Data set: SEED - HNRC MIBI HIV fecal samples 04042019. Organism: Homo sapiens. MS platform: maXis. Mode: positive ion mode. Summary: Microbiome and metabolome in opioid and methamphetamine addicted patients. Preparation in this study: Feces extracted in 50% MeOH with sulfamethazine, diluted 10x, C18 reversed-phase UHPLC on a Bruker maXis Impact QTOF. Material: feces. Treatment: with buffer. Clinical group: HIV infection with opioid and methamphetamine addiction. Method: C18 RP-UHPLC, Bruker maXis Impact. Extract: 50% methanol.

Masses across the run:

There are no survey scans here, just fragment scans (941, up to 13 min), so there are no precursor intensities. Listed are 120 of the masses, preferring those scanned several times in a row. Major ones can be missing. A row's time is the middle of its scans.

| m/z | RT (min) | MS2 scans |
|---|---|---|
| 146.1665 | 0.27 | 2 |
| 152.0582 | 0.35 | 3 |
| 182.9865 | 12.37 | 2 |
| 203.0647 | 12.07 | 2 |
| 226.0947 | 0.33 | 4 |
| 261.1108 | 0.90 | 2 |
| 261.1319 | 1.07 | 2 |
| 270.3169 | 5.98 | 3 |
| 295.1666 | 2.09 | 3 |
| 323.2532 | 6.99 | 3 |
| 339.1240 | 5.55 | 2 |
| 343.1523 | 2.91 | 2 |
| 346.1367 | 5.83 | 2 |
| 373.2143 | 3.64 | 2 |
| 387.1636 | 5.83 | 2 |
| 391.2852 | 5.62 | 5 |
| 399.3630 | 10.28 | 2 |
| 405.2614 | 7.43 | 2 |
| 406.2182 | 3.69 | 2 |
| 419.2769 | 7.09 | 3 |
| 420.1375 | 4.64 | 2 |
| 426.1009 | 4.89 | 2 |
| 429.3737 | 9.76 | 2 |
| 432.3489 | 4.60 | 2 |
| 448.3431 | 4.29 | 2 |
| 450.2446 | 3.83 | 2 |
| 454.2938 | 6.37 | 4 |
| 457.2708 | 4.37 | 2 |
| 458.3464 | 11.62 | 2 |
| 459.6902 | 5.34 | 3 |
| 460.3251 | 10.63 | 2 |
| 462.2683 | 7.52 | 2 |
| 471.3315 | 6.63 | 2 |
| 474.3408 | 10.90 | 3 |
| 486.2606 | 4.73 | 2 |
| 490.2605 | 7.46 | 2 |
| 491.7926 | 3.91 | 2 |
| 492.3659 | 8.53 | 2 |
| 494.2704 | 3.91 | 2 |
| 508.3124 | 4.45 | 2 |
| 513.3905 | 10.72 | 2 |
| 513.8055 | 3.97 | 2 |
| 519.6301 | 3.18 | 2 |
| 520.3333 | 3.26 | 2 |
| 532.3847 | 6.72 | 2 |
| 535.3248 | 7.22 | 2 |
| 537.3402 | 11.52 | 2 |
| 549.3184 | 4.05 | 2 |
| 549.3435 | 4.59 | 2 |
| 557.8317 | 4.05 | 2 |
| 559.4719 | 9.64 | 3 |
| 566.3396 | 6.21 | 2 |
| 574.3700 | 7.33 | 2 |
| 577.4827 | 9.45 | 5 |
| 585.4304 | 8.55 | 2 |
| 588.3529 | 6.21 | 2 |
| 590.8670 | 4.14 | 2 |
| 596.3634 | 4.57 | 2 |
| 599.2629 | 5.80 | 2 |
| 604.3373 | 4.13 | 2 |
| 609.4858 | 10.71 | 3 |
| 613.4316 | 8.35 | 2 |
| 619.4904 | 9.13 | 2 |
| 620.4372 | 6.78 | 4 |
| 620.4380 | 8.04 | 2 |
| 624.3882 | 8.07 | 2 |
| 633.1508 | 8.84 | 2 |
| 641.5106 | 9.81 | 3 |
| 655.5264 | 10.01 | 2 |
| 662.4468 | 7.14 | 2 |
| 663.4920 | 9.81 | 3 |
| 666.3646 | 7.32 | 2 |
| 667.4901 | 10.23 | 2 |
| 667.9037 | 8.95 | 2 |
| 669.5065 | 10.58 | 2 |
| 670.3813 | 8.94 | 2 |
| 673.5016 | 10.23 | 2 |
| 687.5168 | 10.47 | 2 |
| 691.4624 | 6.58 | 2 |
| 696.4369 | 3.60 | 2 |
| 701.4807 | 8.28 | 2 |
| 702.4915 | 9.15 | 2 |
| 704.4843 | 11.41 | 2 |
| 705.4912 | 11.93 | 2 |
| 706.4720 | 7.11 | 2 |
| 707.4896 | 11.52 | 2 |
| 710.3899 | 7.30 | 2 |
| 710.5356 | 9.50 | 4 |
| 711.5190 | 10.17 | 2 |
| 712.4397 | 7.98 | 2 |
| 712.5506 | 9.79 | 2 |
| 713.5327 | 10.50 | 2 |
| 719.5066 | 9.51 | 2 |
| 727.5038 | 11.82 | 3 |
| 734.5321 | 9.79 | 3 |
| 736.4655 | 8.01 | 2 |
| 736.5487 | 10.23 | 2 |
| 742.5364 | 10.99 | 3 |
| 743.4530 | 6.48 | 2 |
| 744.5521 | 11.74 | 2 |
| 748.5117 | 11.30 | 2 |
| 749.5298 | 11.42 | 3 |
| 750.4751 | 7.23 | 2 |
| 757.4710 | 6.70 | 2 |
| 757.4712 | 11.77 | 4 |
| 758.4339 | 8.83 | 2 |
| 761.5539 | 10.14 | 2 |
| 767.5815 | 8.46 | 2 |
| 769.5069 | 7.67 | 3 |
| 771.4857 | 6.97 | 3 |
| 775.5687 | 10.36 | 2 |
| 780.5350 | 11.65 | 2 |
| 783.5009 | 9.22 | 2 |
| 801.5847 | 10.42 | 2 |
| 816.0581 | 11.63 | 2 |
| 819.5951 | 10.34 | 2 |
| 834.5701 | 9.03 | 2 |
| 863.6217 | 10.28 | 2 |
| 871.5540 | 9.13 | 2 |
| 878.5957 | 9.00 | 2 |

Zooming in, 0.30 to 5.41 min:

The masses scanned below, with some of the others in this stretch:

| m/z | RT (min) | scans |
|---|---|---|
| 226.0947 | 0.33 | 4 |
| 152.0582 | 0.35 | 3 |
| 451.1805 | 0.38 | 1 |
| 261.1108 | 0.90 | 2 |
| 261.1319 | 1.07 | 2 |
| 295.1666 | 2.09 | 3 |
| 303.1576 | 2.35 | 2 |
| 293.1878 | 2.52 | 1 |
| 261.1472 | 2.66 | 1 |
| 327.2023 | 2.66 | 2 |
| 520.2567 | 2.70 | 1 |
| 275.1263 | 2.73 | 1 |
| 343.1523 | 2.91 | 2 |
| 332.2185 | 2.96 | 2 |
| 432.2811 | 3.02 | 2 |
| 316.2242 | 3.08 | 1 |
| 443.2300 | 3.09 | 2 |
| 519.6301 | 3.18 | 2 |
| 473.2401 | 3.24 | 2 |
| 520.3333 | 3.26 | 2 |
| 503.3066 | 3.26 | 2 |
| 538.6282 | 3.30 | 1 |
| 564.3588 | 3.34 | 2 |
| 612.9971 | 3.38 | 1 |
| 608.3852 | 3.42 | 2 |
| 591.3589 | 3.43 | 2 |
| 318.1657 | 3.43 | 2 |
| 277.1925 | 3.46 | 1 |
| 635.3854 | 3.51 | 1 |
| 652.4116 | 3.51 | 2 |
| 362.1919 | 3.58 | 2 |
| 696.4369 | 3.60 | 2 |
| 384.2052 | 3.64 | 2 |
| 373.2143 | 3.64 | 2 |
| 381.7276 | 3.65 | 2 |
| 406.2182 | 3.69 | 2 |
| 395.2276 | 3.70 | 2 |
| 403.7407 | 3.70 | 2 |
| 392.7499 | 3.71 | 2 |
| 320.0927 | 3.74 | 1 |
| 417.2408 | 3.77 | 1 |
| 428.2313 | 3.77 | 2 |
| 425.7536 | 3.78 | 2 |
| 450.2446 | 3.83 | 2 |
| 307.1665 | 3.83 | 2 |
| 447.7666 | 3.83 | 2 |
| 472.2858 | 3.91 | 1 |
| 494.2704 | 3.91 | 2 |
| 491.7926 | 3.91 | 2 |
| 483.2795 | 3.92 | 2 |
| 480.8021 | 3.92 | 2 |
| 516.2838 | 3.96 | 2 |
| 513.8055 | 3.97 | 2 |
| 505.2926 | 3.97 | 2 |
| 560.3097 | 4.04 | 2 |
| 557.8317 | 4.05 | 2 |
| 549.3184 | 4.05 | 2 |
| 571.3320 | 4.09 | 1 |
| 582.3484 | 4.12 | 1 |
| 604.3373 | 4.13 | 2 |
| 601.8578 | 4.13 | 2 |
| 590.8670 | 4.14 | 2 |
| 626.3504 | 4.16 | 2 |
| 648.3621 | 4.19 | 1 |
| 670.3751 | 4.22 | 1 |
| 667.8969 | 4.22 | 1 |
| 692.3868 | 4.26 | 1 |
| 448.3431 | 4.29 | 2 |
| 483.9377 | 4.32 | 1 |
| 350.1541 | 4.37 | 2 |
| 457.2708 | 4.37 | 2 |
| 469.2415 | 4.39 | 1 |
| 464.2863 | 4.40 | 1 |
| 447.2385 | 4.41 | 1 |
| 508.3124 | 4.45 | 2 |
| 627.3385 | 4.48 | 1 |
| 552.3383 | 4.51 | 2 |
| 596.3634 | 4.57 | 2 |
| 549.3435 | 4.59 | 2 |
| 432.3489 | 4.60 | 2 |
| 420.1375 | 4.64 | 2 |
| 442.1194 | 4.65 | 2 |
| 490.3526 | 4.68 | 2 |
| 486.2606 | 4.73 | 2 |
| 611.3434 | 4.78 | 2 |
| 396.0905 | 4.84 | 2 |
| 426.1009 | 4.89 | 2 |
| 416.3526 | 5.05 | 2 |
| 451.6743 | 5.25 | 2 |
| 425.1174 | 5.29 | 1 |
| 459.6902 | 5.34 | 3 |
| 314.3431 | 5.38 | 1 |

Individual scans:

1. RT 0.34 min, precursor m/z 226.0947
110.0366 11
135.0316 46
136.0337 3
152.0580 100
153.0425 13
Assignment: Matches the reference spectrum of Acyclovir. Formula C8H11N5O3, ion [M+H]+, structure Nc1nc2c(ncn2COCCO)c(=O)[nH]1.
Assigned peaks:
  153.0425: C5H5N4O2+
  152.0580: C5H6N5O+ protonated guanine
  135.0316: C5H3N4O+
  110.0366: C4H4N3O+

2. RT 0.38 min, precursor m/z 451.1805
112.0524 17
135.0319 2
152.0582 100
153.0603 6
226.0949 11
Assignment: Comes out with scan 1, and together they fit one molecule, C8H11N5O3, as [M+H]+ there and [2M+H]+ here. [2M+H]+ of C8H11N5O3, probably Acyclovir, Nc1nc(O)c2ncn(COCCO)c2n1. This ion alone may not settle the call. (p = 0.80).
Assigned peaks:
  226.0949: C8H12N5O3+
  152.0582: C5H6N5O+ from *n1cnc2c(O)nc(N)nc21

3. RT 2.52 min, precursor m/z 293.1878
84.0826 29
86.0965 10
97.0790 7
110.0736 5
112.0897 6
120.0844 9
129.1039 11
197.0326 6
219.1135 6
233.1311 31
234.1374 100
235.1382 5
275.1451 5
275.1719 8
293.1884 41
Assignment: Small ions: 129.1039 C6H13N2O+, 86.0965 C5H12N+. Ranked ion formulas (unconfirmed): C16H25N2O3+, score 0.25. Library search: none.

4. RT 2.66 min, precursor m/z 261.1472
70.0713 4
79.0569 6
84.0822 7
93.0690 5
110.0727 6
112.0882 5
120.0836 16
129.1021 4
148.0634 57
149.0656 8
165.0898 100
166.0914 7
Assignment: Best ion formula, uncertain: C14H22NaO3+. This ion alone may not settle the call. (p = 0.75).
Assigned peaks:
  165.0898: C8H14NaO2+

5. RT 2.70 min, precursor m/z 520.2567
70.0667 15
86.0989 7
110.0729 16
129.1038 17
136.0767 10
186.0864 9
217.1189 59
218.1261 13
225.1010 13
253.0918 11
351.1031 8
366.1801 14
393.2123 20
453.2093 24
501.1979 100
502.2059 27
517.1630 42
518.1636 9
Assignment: Small ions: 129.1038 C6H13N2O+, 70.0667 C4H8N+. No confident formula. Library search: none.

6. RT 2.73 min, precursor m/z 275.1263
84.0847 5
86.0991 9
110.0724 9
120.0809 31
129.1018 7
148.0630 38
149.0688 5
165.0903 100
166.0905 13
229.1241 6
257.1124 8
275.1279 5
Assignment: No confident formula. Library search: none.

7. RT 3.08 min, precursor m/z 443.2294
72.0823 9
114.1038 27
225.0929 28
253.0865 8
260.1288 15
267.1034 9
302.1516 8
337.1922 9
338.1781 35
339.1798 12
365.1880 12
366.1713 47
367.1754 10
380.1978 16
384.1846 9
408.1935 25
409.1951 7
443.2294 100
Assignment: Best ion formula, uncertain: C23H31N4O5+. (p = 0.54).
Assigned peaks:
  443.2294: C23H31N4O5+ (precursor)
  408.1935: C23H26N3O4+
  384.1846: C22H26NO5+
  380.1978: C22H26N3O3+
  365.1880: C22H25N2O3+
  338.1781: C21H24NO3+
  337.1922: C21H25N2O2+
  302.1516: C16H20N3O3+
  267.1034: C17H15O3+
  225.0929: C15H13O2+
  114.1038: C5H12N3+
  72.0823: C4H10N+

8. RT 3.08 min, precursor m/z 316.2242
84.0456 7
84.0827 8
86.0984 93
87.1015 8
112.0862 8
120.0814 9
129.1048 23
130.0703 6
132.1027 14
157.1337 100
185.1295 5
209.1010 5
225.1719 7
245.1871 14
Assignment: Best ion formula, uncertain: C15H30N3O4+. A better scan would help confirm this. (p = 0.80).
Assigned peaks:
  245.1871: C12H25N2O3+
  185.1295: C9H17N2O2+
  157.1337: C8H17N2O+
  132.1027: C6H14NO2+
  120.0814: C8H10N+
  84.0456: C4H6NO+

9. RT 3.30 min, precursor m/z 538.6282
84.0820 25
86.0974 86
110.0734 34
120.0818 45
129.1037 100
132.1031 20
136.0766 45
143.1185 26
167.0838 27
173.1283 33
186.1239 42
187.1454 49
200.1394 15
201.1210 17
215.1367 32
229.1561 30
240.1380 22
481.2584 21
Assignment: Small ions: 129.1037 C6H13N2O+, 120.0818 C8H10N+, 86.0974 C5H12N+, 84.0820 C5H10N+. Often a marker: 120.0818 (phenylalanine immonium), 86.0974 (leucine or isoleucine immonium), 84.0820 (lysine or pipecolate immonium); isomers are possible. No confident formula. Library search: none.

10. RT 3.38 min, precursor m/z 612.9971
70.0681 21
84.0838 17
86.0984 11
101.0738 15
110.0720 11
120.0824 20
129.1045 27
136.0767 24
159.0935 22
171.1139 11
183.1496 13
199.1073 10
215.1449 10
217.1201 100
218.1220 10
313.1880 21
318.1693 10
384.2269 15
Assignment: Small ions: 120.0824 C8H10N+. Often a marker: 120.0824 (phenylalanine immonium); isomers are possible. No confident formula. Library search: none.

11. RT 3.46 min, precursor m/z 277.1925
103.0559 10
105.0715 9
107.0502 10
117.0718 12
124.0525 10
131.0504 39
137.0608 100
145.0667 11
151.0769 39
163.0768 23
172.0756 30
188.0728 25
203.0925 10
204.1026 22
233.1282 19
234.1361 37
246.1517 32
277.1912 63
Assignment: Neutral losses: CH5N to 246.1517. Small ions: 117.0718 C9H9+, 105.0715 C8H9+, 103.0559 C8H7+. Ranked ion formulas (unconfirmed): C16H25N2O2+, score 0.36; C14H30O3P+, score 0.11. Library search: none.

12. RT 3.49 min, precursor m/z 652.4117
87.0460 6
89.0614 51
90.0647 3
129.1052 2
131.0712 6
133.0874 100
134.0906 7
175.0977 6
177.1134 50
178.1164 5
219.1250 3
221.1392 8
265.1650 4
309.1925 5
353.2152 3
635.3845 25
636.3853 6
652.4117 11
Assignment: C28H58O15, [M+NH4]+: HO-PEG14-OH or an isomer (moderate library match). C(CO)OCCOCCOCCOCCOCCOCCOCCOCCOCCOCCOCCOCCOCCO.
Assigned peaks:
  652.4117: C28H62NO15+ (precursor)
  353.2152: C23H29O3+
  309.1925: C14H29O7+
  221.1392: C10H21O5+
  219.1250: C10H19O5+
  177.1134: C8H17O4+
  175.0977: C8H15O4+
  133.0874: C6H13O3+
  131.0712: C6H11O3+
  89.0614: C4H9O2+

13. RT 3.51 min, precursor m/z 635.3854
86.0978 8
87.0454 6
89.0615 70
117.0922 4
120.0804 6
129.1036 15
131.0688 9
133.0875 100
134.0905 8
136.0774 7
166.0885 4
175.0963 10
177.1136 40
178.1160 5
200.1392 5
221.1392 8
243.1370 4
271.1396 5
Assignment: Appears at about the same time as scan 12, and together they fit one molecule, C28H58O15, as [M+NH4]+ there and [M+H]+ here. Going by this scan only: Small ions: 136.0774 C8H10NO+, 133.0875 C6H13O3+, 129.1036 C6H13N2O+, 87.0454 C4H7O2+, 86.0978 C5H12N+. Often a marker: 133.0875 (polyethylene glycol unit); isomers are possible. No confident formula. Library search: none.

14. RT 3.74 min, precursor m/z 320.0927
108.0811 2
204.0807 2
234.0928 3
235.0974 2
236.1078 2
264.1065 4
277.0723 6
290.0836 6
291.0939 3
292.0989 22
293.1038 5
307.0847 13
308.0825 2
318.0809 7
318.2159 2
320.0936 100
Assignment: [M]+ of C19H14NO4; a weak lead is Coptisine, c1c2c(cc3c1OCO3)-c1cc3ccc4c(c3c[n+]1CC2)OCO4 or something close to it. (p = 0.60).
Ranked candidates for C19H14NO4 [M]+:
  21% Coptisine, c1c2c(cc3c1OCO3)-c1cc3ccc4c(c3c[n+]1CC2)OCO4
  5% Pseudocoptisine, c1c2c(cc3c1OCO3)-c1cc3cc4c(cc3c[n+]1CC2)OCO4
  4% c1c2c(cc3c1OCO3)-[n+]1cc3c4c(ccc3cc1CC2)OCO4
  70% other
Assigned peaks:
  320.0936: C19H14NO4+ (precursor)
  307.0847: C18H13NO4+•
  292.0989: C18H14NO3+
  290.0836: C18H12NO3+
  236.1078: C16H14NO+
  234.0928: C16H12NO+

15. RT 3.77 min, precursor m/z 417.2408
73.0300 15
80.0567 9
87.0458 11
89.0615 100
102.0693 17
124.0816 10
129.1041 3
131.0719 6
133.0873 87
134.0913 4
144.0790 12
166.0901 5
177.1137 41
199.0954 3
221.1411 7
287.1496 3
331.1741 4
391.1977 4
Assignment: Probably not a sample metabolite as such: magnesium adduct ion, MgC13H37N4O9+. (p = 0.59)

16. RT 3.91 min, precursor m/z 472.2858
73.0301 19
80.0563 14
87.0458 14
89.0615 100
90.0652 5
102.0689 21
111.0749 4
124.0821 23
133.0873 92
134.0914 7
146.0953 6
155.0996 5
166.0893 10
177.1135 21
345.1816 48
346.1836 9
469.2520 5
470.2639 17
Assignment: Small ions: 133.0873 C6H13O3+, 87.0458 C4H7O2+. Often a marker: 133.0873 (polyethylene glycol unit); isomers are possible. No confident formula. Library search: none.

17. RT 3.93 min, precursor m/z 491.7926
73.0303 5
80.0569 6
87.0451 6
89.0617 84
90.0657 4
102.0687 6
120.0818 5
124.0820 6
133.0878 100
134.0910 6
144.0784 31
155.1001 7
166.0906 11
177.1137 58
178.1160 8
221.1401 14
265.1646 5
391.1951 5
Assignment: Small ions: 133.0878 C6H13O3+, 120.0818 C8H10N+, 87.0451 C4H7O2+. Often a marker: 133.0878 (polyethylene glycol unit); isomers are possible. No confident formula. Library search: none.

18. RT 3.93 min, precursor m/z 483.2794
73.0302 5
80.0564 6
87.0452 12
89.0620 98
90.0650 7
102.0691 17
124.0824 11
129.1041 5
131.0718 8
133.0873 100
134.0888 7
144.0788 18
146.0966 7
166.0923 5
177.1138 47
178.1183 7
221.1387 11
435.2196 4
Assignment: Small ions: 133.0873 C6H13O3+, 131.0718 C6H11O3+, 87.0452 C4H7O2+. Often a marker: 133.0873 (polyethylene glycol unit); isomers are possible. No confident formula. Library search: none.

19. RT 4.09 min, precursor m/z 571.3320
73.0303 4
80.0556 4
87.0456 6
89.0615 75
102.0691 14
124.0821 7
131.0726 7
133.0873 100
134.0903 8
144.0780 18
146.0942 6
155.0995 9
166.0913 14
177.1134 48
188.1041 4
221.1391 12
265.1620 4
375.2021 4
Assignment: Small ions: 133.0873 C6H13O3+, 89.0615 C4H9O2+, 87.0456 C4H7O2+. Often a marker: 133.0873 (polyethylene glycol unit), 89.0615 (polyethylene glycol unit); isomers are possible. No confident formula. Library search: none.

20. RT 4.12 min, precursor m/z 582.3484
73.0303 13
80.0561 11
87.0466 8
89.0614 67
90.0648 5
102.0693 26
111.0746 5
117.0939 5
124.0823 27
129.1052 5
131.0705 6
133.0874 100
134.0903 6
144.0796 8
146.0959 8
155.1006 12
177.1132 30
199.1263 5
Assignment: Small ions: 133.0874 C6H13O3+, 89.0614 C4H9O2+. Often a marker: 133.0874 (polyethylene glycol unit), 89.0614 (polyethylene glycol unit); isomers are possible. No confident formula. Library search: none.

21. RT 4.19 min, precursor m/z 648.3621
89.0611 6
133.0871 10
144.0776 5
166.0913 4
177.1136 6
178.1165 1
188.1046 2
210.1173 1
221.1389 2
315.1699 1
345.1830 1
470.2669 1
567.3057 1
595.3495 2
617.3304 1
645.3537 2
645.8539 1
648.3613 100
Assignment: Small ions: 89.0611 C4H9O2+. Often a marker: 89.0611 (polyethylene glycol unit); isomers are possible. No confident formula. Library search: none.

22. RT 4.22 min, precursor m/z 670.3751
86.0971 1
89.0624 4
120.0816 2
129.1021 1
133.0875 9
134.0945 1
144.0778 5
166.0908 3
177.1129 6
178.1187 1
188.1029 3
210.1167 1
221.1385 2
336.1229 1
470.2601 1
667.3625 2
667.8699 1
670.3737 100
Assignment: Small ions: 133.0875 C6H13O3+, 120.0816 C8H10N+, 86.0971 C5H12N+. Often a marker: 133.0875 (polyethylene glycol unit), 120.0816 (phenylalanine immonium); isomers are possible. No confident formula. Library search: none.

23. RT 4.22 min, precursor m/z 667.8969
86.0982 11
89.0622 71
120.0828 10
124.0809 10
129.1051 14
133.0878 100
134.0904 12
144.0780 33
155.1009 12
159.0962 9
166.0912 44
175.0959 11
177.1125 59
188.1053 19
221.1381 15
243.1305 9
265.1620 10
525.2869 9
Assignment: Small ions: 133.0878 C6H13O3+. Often a marker: 133.0878 (polyethylene glycol unit); isomers are possible. No confident formula. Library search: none.

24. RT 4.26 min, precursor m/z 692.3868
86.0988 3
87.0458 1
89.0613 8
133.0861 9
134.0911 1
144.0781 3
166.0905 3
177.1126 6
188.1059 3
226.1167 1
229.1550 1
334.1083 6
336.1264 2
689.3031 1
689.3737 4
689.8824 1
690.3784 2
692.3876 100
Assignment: Best ion formula, uncertain: C33H58NO14+. (p = 0.52).
Assigned peaks:
  692.3876: C33H58NO14+ (precursor)
  336.1264: C20H18NO4+
  334.1083: C20H16NO4+
  177.1126: C8H17O4+
  133.0861: C6H13O3+
  89.0613: C4H9O2+
  87.0458: C4H7O2+

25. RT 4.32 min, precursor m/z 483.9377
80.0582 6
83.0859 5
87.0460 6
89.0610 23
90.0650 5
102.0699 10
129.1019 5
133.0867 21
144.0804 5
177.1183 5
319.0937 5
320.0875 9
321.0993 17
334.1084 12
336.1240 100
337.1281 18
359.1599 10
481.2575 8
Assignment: Small ions: 89.0610 C4H9O2+, 83.0859 C6H11+. Often a marker: 89.0610 (polyethylene glycol unit); isomers are possible. No confident formula. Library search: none.

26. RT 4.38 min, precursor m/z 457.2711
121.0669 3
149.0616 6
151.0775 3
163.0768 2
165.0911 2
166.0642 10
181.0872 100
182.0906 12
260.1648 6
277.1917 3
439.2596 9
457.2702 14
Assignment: Likely formula C26H36N2O5 ([M+H]+, ion C26H37N2O5+). (p = 0.85).
Assigned peaks:
  457.2702: C26H37N2O5+ (precursor)
  439.2596: C26H35N2O4+
  260.1648: C16H22NO2+
  181.0872: C10H13O3+
  149.0616: C9H9O2+

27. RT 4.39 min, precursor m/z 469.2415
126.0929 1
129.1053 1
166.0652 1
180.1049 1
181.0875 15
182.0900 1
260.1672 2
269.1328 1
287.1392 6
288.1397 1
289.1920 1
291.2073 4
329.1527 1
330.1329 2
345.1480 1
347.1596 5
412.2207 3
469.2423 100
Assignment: Ion formula C22H38NaO9+; adduct and structure open. This ion alone may not settle the call.

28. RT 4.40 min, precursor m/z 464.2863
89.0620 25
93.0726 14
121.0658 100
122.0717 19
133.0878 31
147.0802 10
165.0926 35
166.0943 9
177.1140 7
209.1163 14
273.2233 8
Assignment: Tentatively OCCOCCOCCOCCOCCOCCOCCOCCOc1ccccc1 (C22H38O9, [M+NH4]+). (p = 0.66).
Ranked candidates for C22H38O9 [M+NH4]+:
  66% OCCOCCOCCOCCOCCOCCOCCOCCOc1ccccc1
  34% other
Assigned peaks:
  273.2233: C19H29O+
  177.1140: C8H17O4+
  165.0926: C10H13O2+
  133.0878: C6H13O3+
  121.0658: C8H9O+

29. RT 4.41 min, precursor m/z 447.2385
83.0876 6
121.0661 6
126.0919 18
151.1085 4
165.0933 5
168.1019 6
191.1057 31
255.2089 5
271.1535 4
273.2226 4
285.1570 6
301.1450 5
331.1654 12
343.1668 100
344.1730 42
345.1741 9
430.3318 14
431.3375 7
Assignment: Best ion formula, uncertain: C23H36NaO7+. A better scan would help confirm this.

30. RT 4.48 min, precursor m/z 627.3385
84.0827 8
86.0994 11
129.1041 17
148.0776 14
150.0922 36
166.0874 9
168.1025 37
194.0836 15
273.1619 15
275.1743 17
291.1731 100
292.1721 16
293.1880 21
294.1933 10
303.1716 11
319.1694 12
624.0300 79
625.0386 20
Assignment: Small ions: 129.1041 C6H13N2O+. No confident formula. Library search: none.

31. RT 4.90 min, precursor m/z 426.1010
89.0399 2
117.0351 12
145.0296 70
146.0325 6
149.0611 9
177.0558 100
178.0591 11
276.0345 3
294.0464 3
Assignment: Ranked ion formulas (unconfirmed): C14H24N3O8S2+, score 0.23; C13H20N3O13+, score 0.08. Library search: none.

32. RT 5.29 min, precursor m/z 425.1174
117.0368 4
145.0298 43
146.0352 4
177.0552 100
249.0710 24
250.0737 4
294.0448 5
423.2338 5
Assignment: Best ion formula, uncertain: C22H21N2O5S+. (p = 0.50).
Ranked candidates for C22H20N2O5S [M+H]+:
  25% COc1cc(C=CC(=O)OCC(=O)Nc2nc(-c3ccc(C)cc3)cs2)ccc1O
  75% other
Assigned peaks:
  294.0448: C13H12NO5S+
  177.0552: C10H9O3+
  145.0298: C9H5O2+
  117.0368: C5H9OS+

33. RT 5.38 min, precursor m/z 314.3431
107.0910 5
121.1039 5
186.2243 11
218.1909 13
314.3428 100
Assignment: Best ion formula, uncertain: C20H44NO+.

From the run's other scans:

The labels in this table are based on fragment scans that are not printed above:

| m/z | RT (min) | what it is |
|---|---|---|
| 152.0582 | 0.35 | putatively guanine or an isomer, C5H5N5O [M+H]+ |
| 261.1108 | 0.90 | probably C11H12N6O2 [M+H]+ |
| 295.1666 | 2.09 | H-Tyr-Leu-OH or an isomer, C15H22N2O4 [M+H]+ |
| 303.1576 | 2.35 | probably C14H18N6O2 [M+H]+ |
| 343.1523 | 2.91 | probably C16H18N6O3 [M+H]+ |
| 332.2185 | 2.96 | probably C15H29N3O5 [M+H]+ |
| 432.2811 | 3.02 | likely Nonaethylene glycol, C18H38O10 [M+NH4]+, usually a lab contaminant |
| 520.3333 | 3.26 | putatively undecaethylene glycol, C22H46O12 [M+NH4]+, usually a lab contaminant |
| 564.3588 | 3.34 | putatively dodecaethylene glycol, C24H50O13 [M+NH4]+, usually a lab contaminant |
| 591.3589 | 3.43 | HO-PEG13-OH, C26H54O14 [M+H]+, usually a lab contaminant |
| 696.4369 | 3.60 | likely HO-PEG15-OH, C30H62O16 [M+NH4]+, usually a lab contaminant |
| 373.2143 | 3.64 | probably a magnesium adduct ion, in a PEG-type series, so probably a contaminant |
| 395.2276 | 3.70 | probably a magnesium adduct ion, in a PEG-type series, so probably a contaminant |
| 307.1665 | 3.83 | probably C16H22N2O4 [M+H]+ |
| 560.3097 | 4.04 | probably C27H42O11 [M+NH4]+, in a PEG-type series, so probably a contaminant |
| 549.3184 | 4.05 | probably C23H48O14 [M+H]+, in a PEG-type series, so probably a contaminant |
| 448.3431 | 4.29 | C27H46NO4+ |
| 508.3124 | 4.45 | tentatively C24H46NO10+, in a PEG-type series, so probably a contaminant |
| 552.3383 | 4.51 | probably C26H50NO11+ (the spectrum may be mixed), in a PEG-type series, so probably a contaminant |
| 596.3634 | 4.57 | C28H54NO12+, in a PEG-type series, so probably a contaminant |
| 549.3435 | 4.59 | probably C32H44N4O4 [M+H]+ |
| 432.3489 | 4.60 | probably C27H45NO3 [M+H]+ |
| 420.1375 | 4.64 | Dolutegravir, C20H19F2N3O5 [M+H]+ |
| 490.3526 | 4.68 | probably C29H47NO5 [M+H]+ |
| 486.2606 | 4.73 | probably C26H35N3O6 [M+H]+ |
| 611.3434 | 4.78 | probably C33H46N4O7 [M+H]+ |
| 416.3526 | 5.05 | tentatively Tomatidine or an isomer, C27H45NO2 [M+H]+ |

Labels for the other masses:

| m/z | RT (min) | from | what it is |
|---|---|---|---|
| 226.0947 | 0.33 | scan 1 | putatively Acyclovir, C8H11N5O3 [M+H]+ |
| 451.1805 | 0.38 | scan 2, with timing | probably [2M+H]+ of the molecule that gives 226.0947 (putatively Acyclovir) |
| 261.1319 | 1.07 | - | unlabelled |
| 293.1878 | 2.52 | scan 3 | unlabelled |
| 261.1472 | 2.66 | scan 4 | tentatively C14H22NaO3+ |
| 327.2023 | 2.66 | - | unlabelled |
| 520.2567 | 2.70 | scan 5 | unlabelled |
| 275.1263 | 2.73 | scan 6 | unlabelled |
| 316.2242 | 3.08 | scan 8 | tentatively C15H30N3O4+ |
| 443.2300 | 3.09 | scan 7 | tentatively C23H31N4O5+ |
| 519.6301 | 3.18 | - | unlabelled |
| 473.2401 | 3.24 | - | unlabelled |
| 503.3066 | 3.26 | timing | probably [M+H]+ of the molecule that gives 520.3333 (putatively undecaethylene glycol), usually a lab contaminant |
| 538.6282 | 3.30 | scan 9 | unlabelled |
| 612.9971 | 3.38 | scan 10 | unlabelled |
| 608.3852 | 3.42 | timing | probably [M+NH4]+ of the molecule that gives 591.3589 (HO-PEG13-OH), usually a lab contaminant |
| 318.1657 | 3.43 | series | likely a PEG-type polymer or detergent, one of a series with steps of C2H4O |
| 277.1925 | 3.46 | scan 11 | unlabelled |
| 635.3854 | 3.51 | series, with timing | probably [M+H]+ of the molecule that gives 652.4116 (tentatively HO-PEG14-OH or an isomer), usually a lab contaminant |
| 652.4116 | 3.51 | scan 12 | tentatively HO-PEG14-OH or an isomer, C28H58O15 [M+NH4]+, usually a lab contaminant |
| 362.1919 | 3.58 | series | likely a PEG-type polymer or detergent, one of a series with steps of C2H4O |
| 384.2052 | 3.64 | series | likely a PEG-type polymer or detergent, one of a series with steps of C2H4O |
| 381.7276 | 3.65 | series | likely a PEG-type polymer or detergent, one of a series with steps of C2H4O |
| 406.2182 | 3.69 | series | likely a PEG-type polymer or detergent, one of a series with steps of C2H4O |
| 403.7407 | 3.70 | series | likely a PEG-type polymer or detergent, one of a series with steps of C2H4O |
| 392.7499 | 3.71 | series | likely a PEG-type polymer or detergent, one of a series with steps of C2H4O |
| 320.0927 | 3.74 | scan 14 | tentatively Coptisine or an isomer, C19H14NO4 [M]+ |
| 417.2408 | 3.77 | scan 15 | probably a magnesium adduct ion, in a PEG-type series, so probably a contaminant |
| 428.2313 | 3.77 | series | likely a PEG-type polymer or detergent, one of a series with steps of C2H4O |
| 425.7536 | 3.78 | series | likely a PEG-type polymer or detergent, one of a series with steps of C2H4O |
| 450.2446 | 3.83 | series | likely a PEG-type polymer or detergent, one of a series with steps of C2H4O |
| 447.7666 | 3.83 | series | likely a PEG-type polymer or detergent, one of a series with steps of C2H4O |
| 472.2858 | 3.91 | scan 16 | unlabelled |
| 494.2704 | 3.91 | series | likely a PEG-type polymer or detergent, one of a series with steps of C2H4O |
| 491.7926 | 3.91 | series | likely a PEG-type polymer or detergent, one of a series with steps of C2H4O |
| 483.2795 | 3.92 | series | likely a PEG-type polymer or detergent, one of a series with steps of C2H4O |
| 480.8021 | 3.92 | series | likely a PEG-type polymer or detergent, one of a series with steps of C2H4O |
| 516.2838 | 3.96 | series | likely a PEG-type polymer or detergent, one of a series with steps of C2H4O |
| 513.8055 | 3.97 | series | likely a PEG-type polymer or detergent, one of a series with steps of C2H4O |
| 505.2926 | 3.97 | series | likely a PEG-type polymer or detergent, one of a series with steps of C2H4O |
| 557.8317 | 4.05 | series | likely a PEG-type polymer or detergent, one of a series with steps of C2H4O |
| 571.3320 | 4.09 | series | likely a PEG-type polymer or detergent, one of a series with steps of C2H4O |
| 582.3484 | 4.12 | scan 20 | unlabelled |
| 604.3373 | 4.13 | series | likely a PEG-type polymer or detergent, one of a series with steps of C2H4O |
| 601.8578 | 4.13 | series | likely a PEG-type polymer or detergent, one of a series with steps of C2H4O |
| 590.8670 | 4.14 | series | likely a PEG-type polymer or detergent, one of a series with steps of C2H4O |
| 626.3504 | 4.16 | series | likely a PEG-type polymer or detergent, one of a series with steps of C2H4O |
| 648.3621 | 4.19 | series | likely a PEG-type polymer or detergent, one of a series with steps of C2H4O |
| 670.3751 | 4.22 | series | likely a PEG-type polymer or detergent, one of a series with steps of C2H4O |
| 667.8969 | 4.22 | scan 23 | unlabelled |
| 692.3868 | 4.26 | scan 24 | tentatively C33H58NO14+, in a PEG-type series, so probably a contaminant |
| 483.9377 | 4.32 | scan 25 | unlabelled |
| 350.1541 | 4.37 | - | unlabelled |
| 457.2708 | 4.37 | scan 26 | probably C26H36N2O5 [M+H]+ |
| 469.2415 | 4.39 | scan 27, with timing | probably [M+Na]+ of the molecule that gives 464.2863 (tentatively OCCOCCOCCOCCOCCOCCOCCOCCOc1ccccc1), usually a lab contaminant |
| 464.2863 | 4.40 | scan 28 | tentatively OCCOCCOCCOCCOCCOCCOCCOCCOc1ccccc1, C22H38O9 [M+NH4]+, usually a lab contaminant |
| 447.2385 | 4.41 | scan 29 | tentatively C23H36NaO7+ |
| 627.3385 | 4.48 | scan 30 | unlabelled |
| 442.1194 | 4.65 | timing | probably [M+Na]+ of the molecule that gives 420.1375 (Dolutegravir) |
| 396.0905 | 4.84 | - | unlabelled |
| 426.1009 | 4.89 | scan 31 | unlabelled |
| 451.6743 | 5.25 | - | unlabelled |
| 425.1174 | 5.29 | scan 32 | tentatively C22H21N2O5S+ |
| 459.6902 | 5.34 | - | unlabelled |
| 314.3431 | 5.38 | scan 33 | tentatively C20H44NO+ |

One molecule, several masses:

- At 0.33 min, 2 masses probably come from one molecule, putatively Acyclovir (C8H11N5O3): 226.0947 [M+H]+ and 451.1805 [2M+H]+.
- At 3.26 min, 2 masses probably come from one molecule, putatively undecaethylene glycol (C22H46O12), usually a lab contaminant: 520.3333 [M+NH4]+ and 503.3066 [M+H]+.
- At 3.43 min, 2 masses probably come from one molecule, HO-PEG13-OH (C26H54O14), usually a lab contaminant: 591.3589 [M+H]+ and 608.3852 [M+NH4]+.
- At 3.51 min, 2 masses probably come from one molecule, tentatively HO-PEG14-OH or an isomer (C28H58O15), usually a lab contaminant: 652.4116 [M+NH4]+ and 635.3854 [M+H]+.
- At 4.40 min, 2 masses probably come from one molecule, tentatively OCCOCCOCCOCCOCCOCCOCCOCCOc1ccccc1 (C22H38O9), usually a lab contaminant: 464.2863 [M+NH4]+ and 469.2415 [M+Na]+.
- At 4.64 min, 2 masses probably come from one molecule, Dolutegravir (C20H19F2N3O5): 420.1375 [M+H]+ and 442.1194 [M+Na]+.